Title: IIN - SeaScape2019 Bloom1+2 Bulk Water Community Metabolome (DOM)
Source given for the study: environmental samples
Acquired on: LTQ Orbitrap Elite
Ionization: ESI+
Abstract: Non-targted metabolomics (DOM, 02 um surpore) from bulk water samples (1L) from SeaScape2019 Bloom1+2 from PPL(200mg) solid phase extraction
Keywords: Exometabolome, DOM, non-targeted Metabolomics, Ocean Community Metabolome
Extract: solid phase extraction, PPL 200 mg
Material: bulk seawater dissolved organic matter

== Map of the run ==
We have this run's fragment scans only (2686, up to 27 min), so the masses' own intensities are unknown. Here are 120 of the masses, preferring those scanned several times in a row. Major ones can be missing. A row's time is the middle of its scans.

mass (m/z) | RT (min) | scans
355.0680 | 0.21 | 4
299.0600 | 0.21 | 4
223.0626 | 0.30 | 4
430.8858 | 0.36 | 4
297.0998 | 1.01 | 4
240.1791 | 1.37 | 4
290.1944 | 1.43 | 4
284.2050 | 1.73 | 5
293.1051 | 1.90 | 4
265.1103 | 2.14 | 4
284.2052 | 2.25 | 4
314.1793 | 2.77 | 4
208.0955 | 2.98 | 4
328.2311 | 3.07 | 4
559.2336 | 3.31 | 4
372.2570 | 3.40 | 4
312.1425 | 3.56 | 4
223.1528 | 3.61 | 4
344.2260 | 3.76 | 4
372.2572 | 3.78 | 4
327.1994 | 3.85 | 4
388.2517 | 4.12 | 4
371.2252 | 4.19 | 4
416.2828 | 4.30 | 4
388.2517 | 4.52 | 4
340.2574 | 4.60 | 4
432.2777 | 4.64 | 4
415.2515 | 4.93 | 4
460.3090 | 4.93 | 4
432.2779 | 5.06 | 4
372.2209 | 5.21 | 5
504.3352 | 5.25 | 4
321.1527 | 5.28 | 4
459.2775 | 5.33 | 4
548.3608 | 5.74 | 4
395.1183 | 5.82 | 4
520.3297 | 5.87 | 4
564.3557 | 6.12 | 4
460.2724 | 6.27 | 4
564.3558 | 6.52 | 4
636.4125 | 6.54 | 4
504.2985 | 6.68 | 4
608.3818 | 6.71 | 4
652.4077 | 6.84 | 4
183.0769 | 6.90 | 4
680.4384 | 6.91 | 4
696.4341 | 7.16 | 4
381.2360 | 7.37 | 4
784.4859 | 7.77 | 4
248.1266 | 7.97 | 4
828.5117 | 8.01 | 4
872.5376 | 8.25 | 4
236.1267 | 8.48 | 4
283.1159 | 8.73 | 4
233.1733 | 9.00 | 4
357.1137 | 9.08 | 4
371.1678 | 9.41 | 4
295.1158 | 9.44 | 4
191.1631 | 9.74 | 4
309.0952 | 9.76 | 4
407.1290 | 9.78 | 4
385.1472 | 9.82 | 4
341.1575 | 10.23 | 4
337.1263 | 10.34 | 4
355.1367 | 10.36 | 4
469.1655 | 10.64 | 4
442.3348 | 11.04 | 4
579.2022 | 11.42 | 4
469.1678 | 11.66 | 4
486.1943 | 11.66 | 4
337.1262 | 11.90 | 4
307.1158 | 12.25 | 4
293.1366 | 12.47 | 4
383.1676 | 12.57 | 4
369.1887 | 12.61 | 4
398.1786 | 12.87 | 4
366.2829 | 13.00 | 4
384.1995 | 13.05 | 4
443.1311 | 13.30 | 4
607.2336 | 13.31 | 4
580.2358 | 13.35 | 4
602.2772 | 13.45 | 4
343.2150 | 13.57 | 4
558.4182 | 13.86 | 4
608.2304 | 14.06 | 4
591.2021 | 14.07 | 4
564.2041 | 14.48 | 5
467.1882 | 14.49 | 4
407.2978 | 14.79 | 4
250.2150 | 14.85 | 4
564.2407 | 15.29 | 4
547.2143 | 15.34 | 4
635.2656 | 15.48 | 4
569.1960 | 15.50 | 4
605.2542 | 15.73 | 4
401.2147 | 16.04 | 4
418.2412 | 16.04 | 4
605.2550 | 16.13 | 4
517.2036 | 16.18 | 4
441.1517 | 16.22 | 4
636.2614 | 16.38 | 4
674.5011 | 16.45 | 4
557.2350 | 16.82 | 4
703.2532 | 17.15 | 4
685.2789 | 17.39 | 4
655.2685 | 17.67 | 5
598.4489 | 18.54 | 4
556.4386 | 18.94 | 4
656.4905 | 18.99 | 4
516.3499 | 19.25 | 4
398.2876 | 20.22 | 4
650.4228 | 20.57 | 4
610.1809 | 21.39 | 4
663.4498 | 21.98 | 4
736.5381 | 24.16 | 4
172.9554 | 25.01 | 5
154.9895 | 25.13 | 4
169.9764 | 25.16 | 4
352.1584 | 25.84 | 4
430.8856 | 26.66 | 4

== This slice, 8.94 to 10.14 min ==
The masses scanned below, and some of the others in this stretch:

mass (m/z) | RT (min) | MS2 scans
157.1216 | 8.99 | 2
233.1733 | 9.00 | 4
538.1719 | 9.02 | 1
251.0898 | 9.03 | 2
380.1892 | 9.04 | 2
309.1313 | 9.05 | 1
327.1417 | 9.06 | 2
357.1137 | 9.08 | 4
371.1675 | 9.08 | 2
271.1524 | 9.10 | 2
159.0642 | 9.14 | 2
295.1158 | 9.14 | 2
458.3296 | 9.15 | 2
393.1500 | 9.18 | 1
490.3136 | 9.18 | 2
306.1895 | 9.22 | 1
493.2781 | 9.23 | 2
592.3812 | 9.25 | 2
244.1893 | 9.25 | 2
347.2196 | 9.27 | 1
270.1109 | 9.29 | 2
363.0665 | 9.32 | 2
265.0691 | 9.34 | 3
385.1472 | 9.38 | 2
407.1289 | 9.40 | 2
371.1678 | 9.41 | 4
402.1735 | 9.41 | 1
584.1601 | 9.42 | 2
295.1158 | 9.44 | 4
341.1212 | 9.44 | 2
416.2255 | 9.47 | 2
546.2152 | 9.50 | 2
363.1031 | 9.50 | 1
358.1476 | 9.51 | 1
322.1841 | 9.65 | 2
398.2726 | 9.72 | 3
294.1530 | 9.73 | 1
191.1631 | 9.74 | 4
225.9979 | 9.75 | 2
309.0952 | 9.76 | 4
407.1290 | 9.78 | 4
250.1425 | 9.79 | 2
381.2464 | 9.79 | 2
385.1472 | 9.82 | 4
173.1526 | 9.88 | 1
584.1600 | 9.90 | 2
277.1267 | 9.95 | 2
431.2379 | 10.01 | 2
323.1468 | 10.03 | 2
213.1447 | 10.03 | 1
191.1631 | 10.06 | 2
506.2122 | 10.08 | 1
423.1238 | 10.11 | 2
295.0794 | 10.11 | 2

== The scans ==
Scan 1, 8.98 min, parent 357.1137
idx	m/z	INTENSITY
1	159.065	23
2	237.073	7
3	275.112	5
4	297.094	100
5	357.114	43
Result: C14H22NaO9+; most likely C14H22O9 as [M+Na]+. No structure assigned.
Peaks: 159.065 = C7H11O4+ (C7H11NaO5 lost); 237.073 = C10H14NaO5+ (C4H8O4 lost); 275.112 = C12H19O7+ (C2H3NaO2 lost); 297.094 = C12H18NaO7+ (C2H4O2 lost); 357.114 = C14H22NaO9+ precursor
Ranked candidates for C14H22O9 [M+Na]+: [2-acetyloxy-3-(2,3-diacetyloxypropoxy)propyl] acetate, CC(=O)OCC(COCC(COC(C)=O)OC(C)=O)OC(C)=O: 43%; CC(=O)OCC(COC(C)=O)OCC(COC(C)=O)OC(C)=O: 13%; CC(=O)OCC(COC(C)=O)OC(COC(C)=O)COC(C)=O: 9%; none of these: 35%

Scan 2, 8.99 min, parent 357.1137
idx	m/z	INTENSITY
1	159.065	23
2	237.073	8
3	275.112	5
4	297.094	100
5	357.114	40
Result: C14H22NaO9+; most likely C14H22O9 as [M+Na]+. No structure assigned.
Peaks: 159.065 = C7H11O4+ (C7H11NaO5 lost); 237.073 = C10H14NaO5+ (C4H8O4 lost); 275.112 = C12H19O7+ (C2H3NaO2 lost); 297.094 = C12H18NaO7+ (C2H4O2 lost); 357.114 = C14H22NaO9+ precursor
Ranked candidates for C14H22O9 [M+Na]+: [2-acetyloxy-3-(2,3-diacetyloxypropoxy)propyl] acetate, CC(=O)OCC(COCC(COC(C)=O)OC(C)=O)OC(C)=O: 43%; CC(=O)OCC(COC(C)=O)OCC(COC(C)=O)OC(C)=O: 13%; CC(=O)OCC(COC(C)=O)OC(COC(C)=O)COC(C)=O: 9%; none of these: 35%

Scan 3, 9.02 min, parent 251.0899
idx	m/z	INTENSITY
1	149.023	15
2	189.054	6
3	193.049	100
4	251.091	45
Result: The ion is C13H15O5+. Class: Benzene and substituted derivatives.
Peaks: 149.023 = C8H5O3+ (C5H10O2 lost); 189.054 = C11H9O3+ (C2H6O2 lost); 193.049 = C10H9O4+ (C3H6O lost); 251.091 = C13H15O5+ precursor

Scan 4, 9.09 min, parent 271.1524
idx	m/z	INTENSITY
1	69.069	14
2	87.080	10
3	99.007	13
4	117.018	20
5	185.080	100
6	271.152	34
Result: Ion formula probably C14H23O5+.
Peaks: 69.069 = C5H9+; 87.080 = C5H11O+ (C9H12O4 lost); 99.007 = C4H3O3+ (C10H20O2 lost); 117.018 = C4H5O4+ (C10H18O lost); 185.080 = C9H13O4+ (C5H10O lost); 271.152 = C14H23O5+ precursor

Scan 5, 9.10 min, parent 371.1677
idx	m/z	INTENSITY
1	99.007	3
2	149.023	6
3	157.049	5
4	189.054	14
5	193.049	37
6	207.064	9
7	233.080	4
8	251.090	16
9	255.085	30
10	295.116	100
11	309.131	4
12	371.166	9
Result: C18H27O8+; most likely C18H26O8 as [M+H]+. No structure assigned. Class: Benzene and substituted derivatives.
Peaks: 149.023 = C8H5O3+; 157.049 = C7H9O4+; 189.054 = C11H9O3+; 193.049 = C10H9O4+ (C8H18O4 lost); 207.064 = C11H11O4+ (C7H16O4 lost); 251.090 = C13H15O5+ (C5H12O3 lost); 255.085 = C12H15O6+ (C6H12O2 lost); 295.116 = C15H19O6+ (C3H8O2 lost); 371.166 = C18H27O8+ precursor

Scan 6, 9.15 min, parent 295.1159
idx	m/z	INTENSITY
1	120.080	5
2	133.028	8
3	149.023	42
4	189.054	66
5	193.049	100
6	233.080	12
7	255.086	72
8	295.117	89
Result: The ion is C15H19O6+. Class: Benzene and substituted derivatives.
Peaks: 133.028 = C8H5O2+ (C7H14O4 lost); 149.023 = C8H5O3+ (C7H14O3 lost); 189.054 = C11H9O3+ (C4H10O3 lost); 193.049 = C10H9O4+ (C5H10O2 lost); 233.080 = C13H13O4+ (C2H6O2 lost); 255.086 = C12H15O6+ (C3H4 lost); 295.117 = C15H19O6+ precursor

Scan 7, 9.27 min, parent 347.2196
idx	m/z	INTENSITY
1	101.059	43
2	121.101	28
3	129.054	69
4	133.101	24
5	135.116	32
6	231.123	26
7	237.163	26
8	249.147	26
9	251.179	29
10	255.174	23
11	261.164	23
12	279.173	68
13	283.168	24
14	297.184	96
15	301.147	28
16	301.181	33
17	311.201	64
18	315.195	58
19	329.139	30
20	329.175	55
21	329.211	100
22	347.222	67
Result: The ion is C21H31O4+.
Peaks: 101.059 = C5H9O2+; 121.101 = C9H13+; 129.054 = C6H9O3+; 133.101 = C10H13+; 135.116 = C10H15+; 237.163 = C18H21+; 249.147 = C15H21O3+ (C6H10O lost); 251.179 = C19H23+; 255.174 = C18H23O+ (C3H8O3 lost); 261.164 = C20H21+; 279.173 = C20H23O+; 283.168 = C19H23O2+; 297.184 = C20H25O2+; 315.195 = C20H27O3+ (CH4O lost); 347.222 = C21H31O4+ precursor

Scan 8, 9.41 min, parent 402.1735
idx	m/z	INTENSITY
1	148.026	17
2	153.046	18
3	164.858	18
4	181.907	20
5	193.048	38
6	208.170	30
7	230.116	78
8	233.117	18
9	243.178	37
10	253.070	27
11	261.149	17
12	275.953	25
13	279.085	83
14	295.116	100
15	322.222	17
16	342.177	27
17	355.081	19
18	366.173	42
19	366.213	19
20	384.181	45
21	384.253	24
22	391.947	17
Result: Ion formula probably C18H28NO9+. This ion alone may not settle the call.

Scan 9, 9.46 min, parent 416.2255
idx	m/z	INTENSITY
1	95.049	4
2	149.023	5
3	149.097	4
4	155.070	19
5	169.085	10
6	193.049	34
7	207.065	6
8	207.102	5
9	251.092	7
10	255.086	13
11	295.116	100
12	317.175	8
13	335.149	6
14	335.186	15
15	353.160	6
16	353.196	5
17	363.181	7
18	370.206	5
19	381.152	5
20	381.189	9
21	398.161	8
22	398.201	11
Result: C20H34NO8+; most likely C20H30O8 as [M+NH4]+. No structure assigned.

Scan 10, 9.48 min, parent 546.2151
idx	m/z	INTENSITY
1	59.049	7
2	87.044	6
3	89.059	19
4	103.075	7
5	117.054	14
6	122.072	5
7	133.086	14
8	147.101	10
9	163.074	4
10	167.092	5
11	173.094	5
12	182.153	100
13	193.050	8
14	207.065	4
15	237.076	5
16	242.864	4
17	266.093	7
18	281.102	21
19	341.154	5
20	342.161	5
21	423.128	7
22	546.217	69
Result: The ion is C24H36NO13+. This scan alone may not settle the call.
Peaks: 59.049 = C3H7O+; 87.044 = C4H7O2+; 89.059 = C4H9O2+; 103.075 = C5H11O2+; 117.054 = C5H9O3+; 133.086 = C6H13O3+; 147.101 = C7H15O3+; 182.153 = C11H20NO+; 237.076 = C12H13O5+; 281.102 = C14H17O6+; 546.217 = C24H36NO13+ precursor

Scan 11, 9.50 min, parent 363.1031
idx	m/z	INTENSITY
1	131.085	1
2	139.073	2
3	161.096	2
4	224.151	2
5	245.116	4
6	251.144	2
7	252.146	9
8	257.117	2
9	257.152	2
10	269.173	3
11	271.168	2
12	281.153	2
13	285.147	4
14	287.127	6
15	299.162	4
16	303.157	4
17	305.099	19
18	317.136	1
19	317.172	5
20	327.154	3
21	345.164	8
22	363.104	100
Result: Ion formula probably C16H20NaO8+. This ion alone may not settle the call.

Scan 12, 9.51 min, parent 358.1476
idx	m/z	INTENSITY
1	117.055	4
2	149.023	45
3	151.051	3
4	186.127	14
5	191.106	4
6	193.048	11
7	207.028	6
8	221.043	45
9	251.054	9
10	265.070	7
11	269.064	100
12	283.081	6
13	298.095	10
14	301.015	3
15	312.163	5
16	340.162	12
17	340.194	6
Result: Ion formula probably C16H24NO8+. This ion alone may not settle the call.
Peaks: 117.055 = C5H9O3+; 149.023 = C8H5O3+; 186.127 = C13H16N+ (C3H8O8 lost); 193.048 = C10H9O4+ (C6H15NO4 lost); 265.070 = C13H13O6+; 269.064 = C12H13O7+ (C4H11NO lost)

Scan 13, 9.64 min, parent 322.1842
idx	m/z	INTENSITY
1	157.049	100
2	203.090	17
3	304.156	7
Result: C14H28NO7+; most likely C14H24O7 as [M+NH4]+. No structure assigned. This scan alone may not settle the call.
Peaks: 157.049 = C7H9O4+; 203.090 = C9H15O5+ (C5H13NO2 lost)

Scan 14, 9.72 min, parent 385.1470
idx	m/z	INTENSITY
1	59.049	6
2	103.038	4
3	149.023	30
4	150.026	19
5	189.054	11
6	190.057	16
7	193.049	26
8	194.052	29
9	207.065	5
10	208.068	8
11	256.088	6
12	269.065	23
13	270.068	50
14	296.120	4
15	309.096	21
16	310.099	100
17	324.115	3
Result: The ion is C18H25O9+. This scan alone may not settle the call. Some main peaks are unassigned, so the spectrum may be mixed.

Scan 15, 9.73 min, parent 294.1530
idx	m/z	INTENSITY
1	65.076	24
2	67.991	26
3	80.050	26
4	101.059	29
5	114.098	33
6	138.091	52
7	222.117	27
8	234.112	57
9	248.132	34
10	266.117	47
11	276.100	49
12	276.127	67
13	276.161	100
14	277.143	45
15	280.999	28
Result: Ion formula probably C12H24NO7+. This scan alone may not settle the call.

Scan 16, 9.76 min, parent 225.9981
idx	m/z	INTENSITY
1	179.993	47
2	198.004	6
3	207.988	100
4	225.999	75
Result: Likely 2-(1,3-benzothiazol-2-ylsulfanyl)acetic acid, O=C(O)CSc1nc2ccccc2s1 (C9H7NO2S2, [M+H]+). Class: Benzothiazoles.
Peaks: 179.993 = C8H6NS2+ (CH2O2 lost); 198.004 = C8H8NOS2+ (CO lost); 207.988 = C9H6NOS2+ (H2O lost); 225.999 = C9H8NO2S2+ precursor
Ranked candidates for C9H7NO2S2 [M+H]+: 2-(1,3-benzothiazol-2-ylsulfanyl)acetic acid, O=C(O)CSc1nc2ccccc2s1: 79%; none of these: 21%

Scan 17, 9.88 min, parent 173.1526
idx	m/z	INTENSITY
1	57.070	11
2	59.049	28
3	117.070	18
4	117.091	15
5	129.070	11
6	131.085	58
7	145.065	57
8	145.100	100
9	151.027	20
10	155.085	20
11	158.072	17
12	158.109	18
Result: The ion is C10H21O2+.

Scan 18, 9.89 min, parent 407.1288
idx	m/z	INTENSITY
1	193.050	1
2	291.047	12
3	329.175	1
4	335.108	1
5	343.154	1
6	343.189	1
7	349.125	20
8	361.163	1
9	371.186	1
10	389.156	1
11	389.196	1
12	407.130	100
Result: Ion formula probably C18H24NaO9+.
Peaks: 193.050 = C10H9O4+; 291.047 = C12H12NaO7+ (C6H12O2 lost); 335.108 = C15H20NaO7+ (C3H4O2 lost); 349.125 = C16H22NaO7+ (C2H2O2 lost); 407.130 = C18H24NaO9+ precursor

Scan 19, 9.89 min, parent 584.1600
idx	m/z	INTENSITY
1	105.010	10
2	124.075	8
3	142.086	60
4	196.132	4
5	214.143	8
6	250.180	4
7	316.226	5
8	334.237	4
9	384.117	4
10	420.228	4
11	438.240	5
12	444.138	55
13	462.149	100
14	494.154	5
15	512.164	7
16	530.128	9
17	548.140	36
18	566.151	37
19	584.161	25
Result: Mass differences fit H2O to 566.151, 2 H2O to 548.140. Low-mass fragments fit 142.086 C7H12NO2+, 124.075 C7H10NO+.

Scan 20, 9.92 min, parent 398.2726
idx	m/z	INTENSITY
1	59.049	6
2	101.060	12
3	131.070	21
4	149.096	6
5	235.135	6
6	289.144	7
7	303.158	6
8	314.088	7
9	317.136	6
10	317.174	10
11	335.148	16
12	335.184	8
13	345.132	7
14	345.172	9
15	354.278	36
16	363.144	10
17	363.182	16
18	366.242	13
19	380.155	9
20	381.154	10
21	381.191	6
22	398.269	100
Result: Low-mass fragments fit 131.070 C6H11O3+, 101.060 C5H9O2+, 59.049 C3H7O+.

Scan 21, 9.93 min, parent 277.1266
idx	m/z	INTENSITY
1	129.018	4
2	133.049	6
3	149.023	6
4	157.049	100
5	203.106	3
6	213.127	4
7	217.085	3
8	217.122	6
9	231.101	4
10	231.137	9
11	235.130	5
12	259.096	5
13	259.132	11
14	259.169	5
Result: Likely Triethyl citrate, CCOC(=O)CC(O)(CC(=O)OCC)C(=O)OCC or a close isomer (C12H20O7, [M+H]+).
Peaks: 133.049 = C5H9O4+ (C7H12O3 lost); 149.023 = C8H5O3+; 157.049 = C7H9O4+ (C5H12O3 lost)
Ranked candidates for C12H20O7 [M+H]+: Triethyl citrate, CCOC(=O)CC(O)(CC(=O)OCC)C(=O)OCC: 45%; diethyl 3-hydroxy-3-(2-methoxyacetyl)pentanedioate, CCOC(=O)CC(O)(CC(=O)OCC)C(=O)COC: 3%; none of these: 52%

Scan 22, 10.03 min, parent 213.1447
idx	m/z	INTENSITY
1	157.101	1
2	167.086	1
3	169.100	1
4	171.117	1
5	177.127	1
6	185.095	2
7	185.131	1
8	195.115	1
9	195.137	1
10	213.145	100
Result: Ion formula probably C10H22NaO3+. This ion alone may not settle the call.

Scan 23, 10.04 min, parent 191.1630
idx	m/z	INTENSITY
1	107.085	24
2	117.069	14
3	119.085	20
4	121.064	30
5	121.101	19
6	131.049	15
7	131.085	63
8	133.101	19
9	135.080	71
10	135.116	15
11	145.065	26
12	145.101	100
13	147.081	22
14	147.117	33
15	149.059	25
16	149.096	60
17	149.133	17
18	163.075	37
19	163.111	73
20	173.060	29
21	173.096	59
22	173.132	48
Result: C10H23O3+; most likely C10H22O3 as [M+H]+. No structure assigned.

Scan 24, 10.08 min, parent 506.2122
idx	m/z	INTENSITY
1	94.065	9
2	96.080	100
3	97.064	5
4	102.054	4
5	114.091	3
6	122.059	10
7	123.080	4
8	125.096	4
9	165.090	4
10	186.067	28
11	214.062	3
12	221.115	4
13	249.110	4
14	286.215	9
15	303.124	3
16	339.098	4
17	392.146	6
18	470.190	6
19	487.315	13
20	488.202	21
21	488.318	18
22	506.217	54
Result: Mass differences fit H2O to 488.202. Low-mass fragments fit 122.059 C7H8NO+, 96.080 C6H10N+, 94.065 C6H8N+.

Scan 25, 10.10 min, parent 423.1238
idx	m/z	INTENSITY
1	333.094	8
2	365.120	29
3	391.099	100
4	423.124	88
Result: C18H24NaO10+; most likely C18H24O10 as [M+Na]+. No structure assigned. Class: Benzene and substituted derivatives.
Peaks: 333.094 = C15H18NaO7+ (C3H6O3 lost); 365.120 = C16H22NaO8+ (C2H2O2 lost); 391.099 = C17H20NaO9+ (CH4O lost); 423.124 = C18H24NaO10+ precursor
Ranked candidates for C18H24O10 [M+Na]+: COC(=O)C1=C(O)C(C(=O)OC)C2(O)C(C(=O)OC)C(C)CC1C2C(=O)OC: 25%; none of these: 75%

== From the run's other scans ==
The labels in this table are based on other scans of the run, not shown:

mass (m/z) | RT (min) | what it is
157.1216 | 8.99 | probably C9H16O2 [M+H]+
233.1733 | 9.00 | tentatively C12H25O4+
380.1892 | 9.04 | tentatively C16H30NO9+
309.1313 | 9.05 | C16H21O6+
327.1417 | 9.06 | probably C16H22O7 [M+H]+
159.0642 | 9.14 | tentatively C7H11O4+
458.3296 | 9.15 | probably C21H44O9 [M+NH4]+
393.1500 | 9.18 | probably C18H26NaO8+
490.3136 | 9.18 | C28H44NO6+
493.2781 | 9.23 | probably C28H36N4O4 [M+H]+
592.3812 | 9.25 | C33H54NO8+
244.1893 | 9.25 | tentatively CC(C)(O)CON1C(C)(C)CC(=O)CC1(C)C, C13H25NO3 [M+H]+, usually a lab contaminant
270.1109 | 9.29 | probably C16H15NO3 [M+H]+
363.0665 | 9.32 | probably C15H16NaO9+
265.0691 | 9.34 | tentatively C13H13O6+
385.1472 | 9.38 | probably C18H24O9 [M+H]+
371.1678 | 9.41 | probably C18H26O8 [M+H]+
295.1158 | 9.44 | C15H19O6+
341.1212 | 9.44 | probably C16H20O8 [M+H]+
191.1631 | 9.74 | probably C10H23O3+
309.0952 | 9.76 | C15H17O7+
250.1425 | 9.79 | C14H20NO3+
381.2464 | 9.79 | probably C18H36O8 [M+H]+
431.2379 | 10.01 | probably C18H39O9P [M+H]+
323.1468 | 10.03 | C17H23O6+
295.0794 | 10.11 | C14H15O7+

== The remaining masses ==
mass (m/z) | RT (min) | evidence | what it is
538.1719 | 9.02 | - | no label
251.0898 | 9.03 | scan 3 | C13H15O5+
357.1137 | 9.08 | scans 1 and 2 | probably C14H22O9 [M+Na]+
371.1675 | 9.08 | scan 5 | probably C18H26O8 [M+H]+
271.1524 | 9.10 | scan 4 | tentatively C14H23O5+
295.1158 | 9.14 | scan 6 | C15H19O6+
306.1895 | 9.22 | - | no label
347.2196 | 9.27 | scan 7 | C21H31O4+
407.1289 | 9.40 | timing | probably [M+Na]+ of the molecule that gives 385.1472 (C18H24O9)
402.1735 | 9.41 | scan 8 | tentatively C18H28NO9+
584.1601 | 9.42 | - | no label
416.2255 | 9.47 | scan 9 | probably C20H30O8 [M+NH4]+
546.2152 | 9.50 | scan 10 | probably C24H36NO13+
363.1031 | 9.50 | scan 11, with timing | probably [M+Na]+ of the molecule that gives 341.1212 (C16H20O8)
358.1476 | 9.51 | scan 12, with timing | probably [M+NH4]+ of the molecule that gives 341.1212 (C16H20O8)
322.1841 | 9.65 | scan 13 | probably C14H24O7 [M+NH4]+
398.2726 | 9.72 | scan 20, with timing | probably [M+NH4]+ of the molecule that gives 381.2464 (C18H36O8)
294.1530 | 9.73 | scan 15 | tentatively C12H24NO7+
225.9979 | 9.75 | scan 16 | likely 2-(1,3-benzothiazol-2-ylsulfanyl)acetic acid, C9H7NO2S2 [M+H]+, usually a lab contaminant
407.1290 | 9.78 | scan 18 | tentatively C18H24NaO9+
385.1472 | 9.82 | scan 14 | probably C18H25O9+ (the spectrum may be mixed)
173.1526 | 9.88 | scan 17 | probably C10H21O2+
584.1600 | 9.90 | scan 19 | no label
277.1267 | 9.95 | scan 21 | likely Triethyl citrate or an isomer, C12H20O7 [M+H]+, usually a lab contaminant
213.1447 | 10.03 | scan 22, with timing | probably [M+Na]+ of the molecule that gives 191.1631 (C10H22O3)
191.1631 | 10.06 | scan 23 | probably C10H22O3 [M+H]+
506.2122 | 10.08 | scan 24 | no label
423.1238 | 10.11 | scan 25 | probably C18H24O10 [M+Na]+

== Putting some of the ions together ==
- At 9.38 min, 2 masses probably come from one molecule, C18H24O9: 385.1472 [M+H]+ and 407.1289 [M+Na]+.
- At 9.44 min, 3 masses probably come from one molecule, C16H20O8: 341.1212 [M+H]+, 363.1031 [M+Na]+ and 358.1476 [M+NH4]+.
- At 9.79 min, 2 masses probably come from one molecule, C18H36O8: 381.2464 [M+H]+ and 398.2726 [M+NH4]+.
- At 10.06 min, 2 masses probably come from one molecule, C10H22O3: 191.1631 [M+H]+ and 213.1447 [M+Na]+.